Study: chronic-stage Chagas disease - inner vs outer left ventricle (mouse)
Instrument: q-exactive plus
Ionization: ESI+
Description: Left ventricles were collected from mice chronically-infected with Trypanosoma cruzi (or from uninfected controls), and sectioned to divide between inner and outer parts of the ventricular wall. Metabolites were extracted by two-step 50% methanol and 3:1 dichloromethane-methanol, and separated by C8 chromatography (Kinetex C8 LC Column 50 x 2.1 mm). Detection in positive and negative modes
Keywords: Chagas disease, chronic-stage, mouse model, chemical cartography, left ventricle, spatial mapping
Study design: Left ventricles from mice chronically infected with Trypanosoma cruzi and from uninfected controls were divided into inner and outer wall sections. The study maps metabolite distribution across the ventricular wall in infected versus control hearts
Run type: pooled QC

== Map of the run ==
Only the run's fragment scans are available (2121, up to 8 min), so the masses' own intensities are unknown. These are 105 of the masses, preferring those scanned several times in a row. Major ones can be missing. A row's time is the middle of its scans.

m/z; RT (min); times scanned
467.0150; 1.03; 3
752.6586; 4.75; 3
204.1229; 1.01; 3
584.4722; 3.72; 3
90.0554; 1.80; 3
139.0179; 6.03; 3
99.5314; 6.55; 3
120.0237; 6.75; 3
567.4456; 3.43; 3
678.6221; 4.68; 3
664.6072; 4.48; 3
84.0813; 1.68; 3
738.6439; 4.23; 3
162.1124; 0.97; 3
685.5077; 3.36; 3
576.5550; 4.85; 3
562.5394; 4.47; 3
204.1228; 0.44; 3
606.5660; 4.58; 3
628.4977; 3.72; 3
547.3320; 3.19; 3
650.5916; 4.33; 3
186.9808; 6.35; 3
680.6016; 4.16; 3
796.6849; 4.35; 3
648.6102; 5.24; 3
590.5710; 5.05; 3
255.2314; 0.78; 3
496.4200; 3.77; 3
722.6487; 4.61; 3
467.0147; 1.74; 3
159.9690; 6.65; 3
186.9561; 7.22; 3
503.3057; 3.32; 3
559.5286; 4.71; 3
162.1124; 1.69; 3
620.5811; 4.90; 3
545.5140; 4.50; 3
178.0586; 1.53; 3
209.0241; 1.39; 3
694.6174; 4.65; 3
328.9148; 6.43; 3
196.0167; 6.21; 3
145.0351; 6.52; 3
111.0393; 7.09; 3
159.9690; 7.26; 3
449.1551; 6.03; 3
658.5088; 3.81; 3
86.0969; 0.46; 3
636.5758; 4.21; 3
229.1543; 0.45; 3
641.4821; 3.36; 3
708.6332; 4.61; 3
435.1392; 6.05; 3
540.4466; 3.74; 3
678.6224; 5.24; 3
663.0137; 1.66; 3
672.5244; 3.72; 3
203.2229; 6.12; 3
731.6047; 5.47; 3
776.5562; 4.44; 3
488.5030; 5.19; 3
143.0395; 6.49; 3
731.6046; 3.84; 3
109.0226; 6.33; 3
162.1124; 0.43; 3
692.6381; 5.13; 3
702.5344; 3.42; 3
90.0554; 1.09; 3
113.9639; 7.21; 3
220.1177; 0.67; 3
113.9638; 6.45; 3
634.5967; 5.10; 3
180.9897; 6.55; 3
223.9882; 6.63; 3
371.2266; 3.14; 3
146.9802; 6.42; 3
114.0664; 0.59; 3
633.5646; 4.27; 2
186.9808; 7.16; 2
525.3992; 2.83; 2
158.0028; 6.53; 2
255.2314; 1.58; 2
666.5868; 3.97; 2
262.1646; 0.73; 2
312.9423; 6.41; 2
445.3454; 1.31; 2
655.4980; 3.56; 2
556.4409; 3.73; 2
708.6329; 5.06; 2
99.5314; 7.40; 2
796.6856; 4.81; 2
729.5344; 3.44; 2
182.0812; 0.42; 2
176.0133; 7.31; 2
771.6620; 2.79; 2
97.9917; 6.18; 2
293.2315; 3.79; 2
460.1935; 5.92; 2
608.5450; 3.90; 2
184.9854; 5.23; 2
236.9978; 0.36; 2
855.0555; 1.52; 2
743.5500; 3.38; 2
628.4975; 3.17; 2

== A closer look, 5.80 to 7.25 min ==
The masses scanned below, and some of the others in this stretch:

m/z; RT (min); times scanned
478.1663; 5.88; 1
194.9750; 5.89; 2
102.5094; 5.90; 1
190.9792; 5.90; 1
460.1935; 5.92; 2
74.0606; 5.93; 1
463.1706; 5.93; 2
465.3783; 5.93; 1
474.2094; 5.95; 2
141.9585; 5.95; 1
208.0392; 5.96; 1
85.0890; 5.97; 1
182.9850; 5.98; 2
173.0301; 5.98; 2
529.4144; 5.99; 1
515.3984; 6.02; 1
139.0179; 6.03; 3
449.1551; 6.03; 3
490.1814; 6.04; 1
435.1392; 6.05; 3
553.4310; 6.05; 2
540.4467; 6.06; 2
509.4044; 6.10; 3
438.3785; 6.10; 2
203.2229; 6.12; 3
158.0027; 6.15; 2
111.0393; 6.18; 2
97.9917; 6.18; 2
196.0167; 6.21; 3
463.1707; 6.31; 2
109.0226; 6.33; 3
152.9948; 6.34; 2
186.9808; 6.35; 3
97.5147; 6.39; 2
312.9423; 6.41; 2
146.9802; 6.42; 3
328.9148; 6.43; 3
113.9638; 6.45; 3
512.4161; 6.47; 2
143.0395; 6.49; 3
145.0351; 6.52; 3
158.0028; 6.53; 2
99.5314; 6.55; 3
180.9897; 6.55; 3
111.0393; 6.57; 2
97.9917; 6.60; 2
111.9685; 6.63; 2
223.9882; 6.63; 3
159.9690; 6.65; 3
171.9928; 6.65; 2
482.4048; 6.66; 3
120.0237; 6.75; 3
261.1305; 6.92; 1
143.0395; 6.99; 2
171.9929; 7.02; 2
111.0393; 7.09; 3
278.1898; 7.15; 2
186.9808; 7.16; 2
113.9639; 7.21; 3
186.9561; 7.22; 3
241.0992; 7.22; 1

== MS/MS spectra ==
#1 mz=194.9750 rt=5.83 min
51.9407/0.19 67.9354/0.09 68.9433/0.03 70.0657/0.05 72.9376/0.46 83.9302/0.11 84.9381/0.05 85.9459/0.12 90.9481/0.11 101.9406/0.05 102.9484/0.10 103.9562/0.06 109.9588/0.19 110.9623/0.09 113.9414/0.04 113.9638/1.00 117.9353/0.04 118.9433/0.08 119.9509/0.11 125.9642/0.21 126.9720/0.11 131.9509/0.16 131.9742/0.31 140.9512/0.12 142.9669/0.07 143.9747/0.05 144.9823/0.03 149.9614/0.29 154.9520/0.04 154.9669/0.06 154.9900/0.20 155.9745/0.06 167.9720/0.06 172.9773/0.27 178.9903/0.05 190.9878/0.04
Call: Likely inorganic or metal-containing ion.

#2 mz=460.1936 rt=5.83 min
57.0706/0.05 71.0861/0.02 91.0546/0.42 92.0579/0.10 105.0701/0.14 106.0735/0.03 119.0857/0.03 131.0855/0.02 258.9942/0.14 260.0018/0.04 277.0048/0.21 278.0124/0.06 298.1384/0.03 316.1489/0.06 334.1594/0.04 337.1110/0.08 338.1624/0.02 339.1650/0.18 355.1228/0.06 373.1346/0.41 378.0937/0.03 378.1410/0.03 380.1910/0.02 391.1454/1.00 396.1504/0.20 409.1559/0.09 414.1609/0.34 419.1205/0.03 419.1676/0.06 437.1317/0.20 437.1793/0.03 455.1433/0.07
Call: By mass alone: 105.0701 C8H9+, 91.0546 C7H7+. Commonly read as 91.0546 (benzyl or tropylium), though other structures fit.

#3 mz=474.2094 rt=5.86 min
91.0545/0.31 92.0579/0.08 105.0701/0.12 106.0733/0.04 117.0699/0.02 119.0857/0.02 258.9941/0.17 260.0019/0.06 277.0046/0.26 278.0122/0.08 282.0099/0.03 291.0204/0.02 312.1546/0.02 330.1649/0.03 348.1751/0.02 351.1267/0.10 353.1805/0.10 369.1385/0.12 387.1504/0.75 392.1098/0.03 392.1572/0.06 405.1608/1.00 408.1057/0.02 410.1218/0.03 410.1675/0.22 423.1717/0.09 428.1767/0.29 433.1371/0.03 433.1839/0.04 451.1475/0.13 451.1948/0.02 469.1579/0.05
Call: By mass alone: 105.0701 C8H9+, 91.0545 C7H7+. Commonly read as 91.0545 (benzyl or tropylium), though other structures fit.

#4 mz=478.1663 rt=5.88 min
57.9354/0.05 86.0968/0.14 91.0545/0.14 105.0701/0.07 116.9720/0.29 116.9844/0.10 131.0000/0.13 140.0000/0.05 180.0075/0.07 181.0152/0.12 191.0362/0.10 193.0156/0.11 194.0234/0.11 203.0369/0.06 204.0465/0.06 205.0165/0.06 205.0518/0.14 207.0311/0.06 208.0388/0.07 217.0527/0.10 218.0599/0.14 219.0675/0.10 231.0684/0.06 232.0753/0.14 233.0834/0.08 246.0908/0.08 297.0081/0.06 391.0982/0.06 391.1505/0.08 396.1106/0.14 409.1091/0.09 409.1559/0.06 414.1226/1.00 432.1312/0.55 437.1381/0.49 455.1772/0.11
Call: By mass alone: 105.0701 C8H9+, 91.0545 C7H7+, 86.0968 C5H12N+.

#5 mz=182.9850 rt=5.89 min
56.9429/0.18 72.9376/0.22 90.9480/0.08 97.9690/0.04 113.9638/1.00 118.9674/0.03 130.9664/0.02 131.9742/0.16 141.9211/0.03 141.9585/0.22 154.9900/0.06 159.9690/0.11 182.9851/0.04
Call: Likely inorganic or metal-containing ion.

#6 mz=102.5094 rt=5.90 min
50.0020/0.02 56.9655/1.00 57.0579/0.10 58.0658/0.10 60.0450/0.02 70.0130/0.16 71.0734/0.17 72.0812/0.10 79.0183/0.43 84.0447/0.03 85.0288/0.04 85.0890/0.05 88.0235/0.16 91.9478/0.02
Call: No confident match or formula.

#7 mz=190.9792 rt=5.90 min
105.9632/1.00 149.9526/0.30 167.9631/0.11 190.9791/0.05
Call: Likely inorganic or metal-containing ion.

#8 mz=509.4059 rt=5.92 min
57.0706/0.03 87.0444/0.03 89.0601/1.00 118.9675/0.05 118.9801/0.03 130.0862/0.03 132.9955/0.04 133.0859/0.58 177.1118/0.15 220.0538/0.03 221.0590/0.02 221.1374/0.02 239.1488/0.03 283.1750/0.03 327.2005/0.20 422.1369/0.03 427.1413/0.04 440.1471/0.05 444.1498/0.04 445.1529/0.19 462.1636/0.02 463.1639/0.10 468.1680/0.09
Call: C27H57O8+; most likely C27H56O8 as [M+H]+. No structure assigned.
Peak formulas, by exact mass: 327.2005 C14H31O8+ loss of C13H26
Structure candidates for C27H56O8 [M+H]+, most likely first: 10% CCCCCCCCCCCCCOCCOCCOCCOCCOCCOCCOCCO; 90% something else

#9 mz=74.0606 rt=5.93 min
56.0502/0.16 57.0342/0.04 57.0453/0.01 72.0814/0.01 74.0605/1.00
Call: Tentative composition C3H8NO+.
Peak formulas, by exact mass: 74.0605 C3H8NO+ (precursor); 57.0342 C3H5O+ loss of NH3; 56.0502 C3H6N+ loss of H2O
Structure candidates for C3H7NO [M+H]+, most likely first: 15% 2-aminoprop-2-en-1-ol, C=C(N)CO; 11% N-Methylacetamide, CNC(C)=O; 9% Propanamide, CCC(N)=O; 8% 3-aminoprop-2-en-1-ol, NC=CCO; 7% Aminoacetone, CC(=O)CN; 50% something else

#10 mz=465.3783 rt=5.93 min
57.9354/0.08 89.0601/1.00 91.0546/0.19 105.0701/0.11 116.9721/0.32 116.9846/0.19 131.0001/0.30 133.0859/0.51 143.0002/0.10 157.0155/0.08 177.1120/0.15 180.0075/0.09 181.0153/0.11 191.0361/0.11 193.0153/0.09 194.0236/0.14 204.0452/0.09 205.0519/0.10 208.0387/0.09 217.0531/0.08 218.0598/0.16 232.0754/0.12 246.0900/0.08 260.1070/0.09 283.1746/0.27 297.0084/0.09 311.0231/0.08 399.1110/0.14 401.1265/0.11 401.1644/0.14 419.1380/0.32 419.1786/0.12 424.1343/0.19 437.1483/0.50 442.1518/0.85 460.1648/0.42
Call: Tentative composition C25H53O7+. Some main peaks are unassigned, so the spectrum may be mixed.

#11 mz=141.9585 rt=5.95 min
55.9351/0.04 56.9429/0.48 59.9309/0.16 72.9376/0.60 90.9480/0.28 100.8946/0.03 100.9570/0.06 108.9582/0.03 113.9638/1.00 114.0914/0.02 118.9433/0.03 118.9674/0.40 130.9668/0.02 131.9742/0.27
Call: Likely inorganic or metal-containing ion.

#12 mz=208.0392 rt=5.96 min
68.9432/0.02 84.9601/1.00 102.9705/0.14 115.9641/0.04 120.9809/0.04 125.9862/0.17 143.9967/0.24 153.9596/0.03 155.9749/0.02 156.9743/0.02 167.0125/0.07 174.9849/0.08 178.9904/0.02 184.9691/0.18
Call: Likely inorganic or metal-containing ion.

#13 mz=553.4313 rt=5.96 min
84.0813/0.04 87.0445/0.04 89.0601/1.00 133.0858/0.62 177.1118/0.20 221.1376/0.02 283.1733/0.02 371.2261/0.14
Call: C29H61O9+; most likely C29H60O9 as [M+H]+. No structure assigned.
Peak formulas, by exact mass: 89.0601 C4H9O2+; 87.0445 C4H7O2+
Structure candidates for C29H60O9 [M+H]+, most likely first: 14% CCCCCCCCCCCC(C)OCCOCCOCCOCCOCCOCCOCCOCCO; 11% CCCCCCCCCCCCCOCCOCCOCCOCCOCCOCCOCCOCCO; 75% something else

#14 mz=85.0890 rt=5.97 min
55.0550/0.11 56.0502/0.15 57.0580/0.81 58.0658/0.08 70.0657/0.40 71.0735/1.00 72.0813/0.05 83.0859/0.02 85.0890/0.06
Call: Neutral losses: C2H4 to 57.0580. By mass alone: 72.0813 C4H10N+, 70.0657 C4H8N+, 58.0658 C3H8N+, 56.0502 C3H6N+, 55.0550 C4H7+. Commonly read as 70.0657 (proline immonium), though other structures fit.

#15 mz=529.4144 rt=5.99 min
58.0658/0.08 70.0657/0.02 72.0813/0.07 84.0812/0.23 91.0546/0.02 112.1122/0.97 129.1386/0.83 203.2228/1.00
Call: By mass alone: 129.1386 C7H17N2+, 112.1122 C7H14N+, 84.0812 C5H10N+, 72.0813 C4H10N+, 58.0658 C3H8N+. Commonly read as 84.0812 (lysine or pipecolate immonium), though other structures fit.

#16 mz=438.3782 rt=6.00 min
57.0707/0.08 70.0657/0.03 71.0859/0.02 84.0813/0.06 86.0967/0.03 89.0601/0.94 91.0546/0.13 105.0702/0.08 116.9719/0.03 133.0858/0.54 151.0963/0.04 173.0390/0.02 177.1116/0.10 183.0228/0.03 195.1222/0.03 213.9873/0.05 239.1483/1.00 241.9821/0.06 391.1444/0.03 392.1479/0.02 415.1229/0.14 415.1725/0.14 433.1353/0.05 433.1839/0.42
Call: C23H52NO6+; most likely C23H48O6 as [M+NH4]+. No structure assigned. Likely class: Organooxygen compounds.
Peak formulas, by exact mass: 239.1483 C10H23O6+ loss of C13H29N; 151.0963 C6H15O4+; 105.0702 C8H9+; 91.0546 C7H7+; 57.0707 C4H9+
Structure candidates for C23H48O6 [M+NH4]+, most likely first: 12% CCCCCCCCCCCC(C)OCCOCCOCCOCCOCCO (in silico); 9% 2-[2-[2-[2-(2-tridecoxyethoxy)ethoxy]ethoxy]ethoxy]ethanol, CCCCCCCCCCCCCOCCOCCOCCOCCOCCO; 79% something else

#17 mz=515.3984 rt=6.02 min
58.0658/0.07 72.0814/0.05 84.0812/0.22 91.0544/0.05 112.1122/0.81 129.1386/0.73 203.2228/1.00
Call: By mass alone: 129.1386 C7H17N2+, 112.1122 C7H14N+, 91.0544 C7H7+, 84.0812 C5H10N+, 72.0814 C4H10N+, 58.0658 C3H8N+. Commonly read as 84.0812 (lysine or pipecolate immonium), though other structures fit.

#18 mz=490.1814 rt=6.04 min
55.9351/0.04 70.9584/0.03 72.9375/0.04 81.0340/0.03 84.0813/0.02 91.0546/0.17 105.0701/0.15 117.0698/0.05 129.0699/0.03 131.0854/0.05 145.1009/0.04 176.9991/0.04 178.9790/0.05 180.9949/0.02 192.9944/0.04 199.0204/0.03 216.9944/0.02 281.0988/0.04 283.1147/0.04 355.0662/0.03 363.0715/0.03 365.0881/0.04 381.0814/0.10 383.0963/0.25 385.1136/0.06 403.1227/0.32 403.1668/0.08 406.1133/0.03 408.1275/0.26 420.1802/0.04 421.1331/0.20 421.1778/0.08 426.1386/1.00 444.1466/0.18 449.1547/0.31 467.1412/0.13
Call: Likely metal adduct ion.

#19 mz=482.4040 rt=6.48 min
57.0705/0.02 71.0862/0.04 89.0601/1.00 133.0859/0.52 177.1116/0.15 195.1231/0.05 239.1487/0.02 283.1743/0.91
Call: C25H56NO7+; most likely C25H52O7 as [M+NH4]+. No structure assigned. Likely class: Organooxygen compounds.
Peak formulas, by exact mass: 283.1743 C12H27O7+ loss of C13H29N; 195.1231 C8H19O5+
Structure candidates for C25H52O7 [M+NH4]+, most likely first: 16% CCCCCCCCCCCCCOCCOCCOCCOCCOCCOCCO; 8% CCCCCCCCCCCC(C)OCCOCCOCCOCCOCCOCCO (in silico); 76% something else

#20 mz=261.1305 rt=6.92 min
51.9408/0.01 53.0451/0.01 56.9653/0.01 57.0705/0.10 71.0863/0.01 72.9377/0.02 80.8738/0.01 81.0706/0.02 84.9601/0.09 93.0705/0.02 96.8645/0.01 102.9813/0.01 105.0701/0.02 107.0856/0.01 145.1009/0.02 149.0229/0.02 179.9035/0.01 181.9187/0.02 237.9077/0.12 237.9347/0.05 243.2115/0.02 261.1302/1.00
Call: Tentative composition C10H22NaO6+. Another ion of the same compound would help confirm this.

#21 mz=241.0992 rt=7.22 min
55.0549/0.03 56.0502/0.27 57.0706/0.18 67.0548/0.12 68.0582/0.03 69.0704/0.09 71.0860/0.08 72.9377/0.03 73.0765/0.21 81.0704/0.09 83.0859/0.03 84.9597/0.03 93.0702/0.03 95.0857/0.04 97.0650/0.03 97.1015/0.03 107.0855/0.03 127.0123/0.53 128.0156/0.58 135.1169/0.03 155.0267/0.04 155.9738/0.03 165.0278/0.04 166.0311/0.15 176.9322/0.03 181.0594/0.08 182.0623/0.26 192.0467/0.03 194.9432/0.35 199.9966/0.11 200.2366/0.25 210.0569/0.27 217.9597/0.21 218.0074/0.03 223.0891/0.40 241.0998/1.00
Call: Neutral losses: H2O to 223.0891, CH5N to 210.0569. By mass alone: 107.0855 C8H11+, 97.1015 C7H13+, 97.0650 C6H9O+, 95.0857 C7H11+, 93.0702 C7H9+, 81.0704 C6H9+, 73.0765 C3H9N2+, 71.0860 C5H11+, 69.0704 C5H9+, 67.0548 C5H7+, 57.0706 C4H9+, 56.0502 C3H6N+, 55.0549 C4H7+.

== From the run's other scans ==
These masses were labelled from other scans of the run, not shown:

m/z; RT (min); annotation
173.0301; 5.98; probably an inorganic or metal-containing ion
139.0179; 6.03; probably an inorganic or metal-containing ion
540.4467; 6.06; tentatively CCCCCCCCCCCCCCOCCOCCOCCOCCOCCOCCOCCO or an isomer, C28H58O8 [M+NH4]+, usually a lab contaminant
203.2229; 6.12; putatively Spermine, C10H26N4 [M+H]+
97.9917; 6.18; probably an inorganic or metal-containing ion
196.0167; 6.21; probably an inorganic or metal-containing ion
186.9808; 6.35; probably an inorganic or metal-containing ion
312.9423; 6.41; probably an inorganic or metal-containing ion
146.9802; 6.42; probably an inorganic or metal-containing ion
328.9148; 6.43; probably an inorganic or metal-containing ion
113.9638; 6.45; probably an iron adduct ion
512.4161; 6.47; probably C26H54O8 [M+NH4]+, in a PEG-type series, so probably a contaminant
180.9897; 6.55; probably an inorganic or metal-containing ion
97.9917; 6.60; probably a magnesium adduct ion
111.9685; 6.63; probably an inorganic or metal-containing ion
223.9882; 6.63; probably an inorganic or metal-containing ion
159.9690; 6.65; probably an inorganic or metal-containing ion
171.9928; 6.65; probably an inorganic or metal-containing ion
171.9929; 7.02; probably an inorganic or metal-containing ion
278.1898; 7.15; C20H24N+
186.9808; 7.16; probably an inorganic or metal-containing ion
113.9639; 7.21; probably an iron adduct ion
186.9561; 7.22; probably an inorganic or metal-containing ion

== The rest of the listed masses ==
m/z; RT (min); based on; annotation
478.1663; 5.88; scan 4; unlabelled
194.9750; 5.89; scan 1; probably an inorganic or metal-containing ion
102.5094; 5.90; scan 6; unlabelled
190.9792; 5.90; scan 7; probably an inorganic or metal-containing ion
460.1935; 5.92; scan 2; unlabelled
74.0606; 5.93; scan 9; tentatively C3H8NO+
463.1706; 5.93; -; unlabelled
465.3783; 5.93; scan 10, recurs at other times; tentatively C25H53O7+ (the spectrum may be mixed) (perhaps background, or a peak's tail)
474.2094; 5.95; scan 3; unlabelled
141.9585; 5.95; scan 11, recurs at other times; probably an inorganic or metal-containing ion (perhaps background, or a peak's tail)
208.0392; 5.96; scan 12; probably an inorganic or metal-containing ion
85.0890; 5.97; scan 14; unlabelled
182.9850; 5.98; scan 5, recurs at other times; probably an inorganic or metal-containing ion (perhaps background, or a peak's tail)
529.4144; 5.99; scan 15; unlabelled
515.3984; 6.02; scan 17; unlabelled
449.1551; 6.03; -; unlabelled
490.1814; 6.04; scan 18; probably a metal adduct ion
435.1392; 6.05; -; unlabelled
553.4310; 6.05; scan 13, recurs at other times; probably C29H60O9 [M+H]+ (perhaps background, or a peak's tail)
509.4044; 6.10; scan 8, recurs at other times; probably C27H56O8 [M+H]+ (perhaps background, or a peak's tail)
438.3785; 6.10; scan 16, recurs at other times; probably C23H48O6 [M+NH4]+ (perhaps background, or a peak's tail)
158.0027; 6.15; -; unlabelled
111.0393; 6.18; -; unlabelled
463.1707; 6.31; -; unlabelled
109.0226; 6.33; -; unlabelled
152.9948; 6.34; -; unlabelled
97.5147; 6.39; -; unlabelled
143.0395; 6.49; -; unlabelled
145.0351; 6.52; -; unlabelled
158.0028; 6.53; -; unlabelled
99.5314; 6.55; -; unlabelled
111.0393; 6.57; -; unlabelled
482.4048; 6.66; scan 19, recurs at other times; probably C25H52O7 [M+NH4]+ (perhaps background, or a peak's tail)
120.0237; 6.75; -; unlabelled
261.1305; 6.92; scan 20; tentatively C10H22NaO6+
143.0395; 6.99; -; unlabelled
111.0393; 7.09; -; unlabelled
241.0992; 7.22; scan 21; unlabelled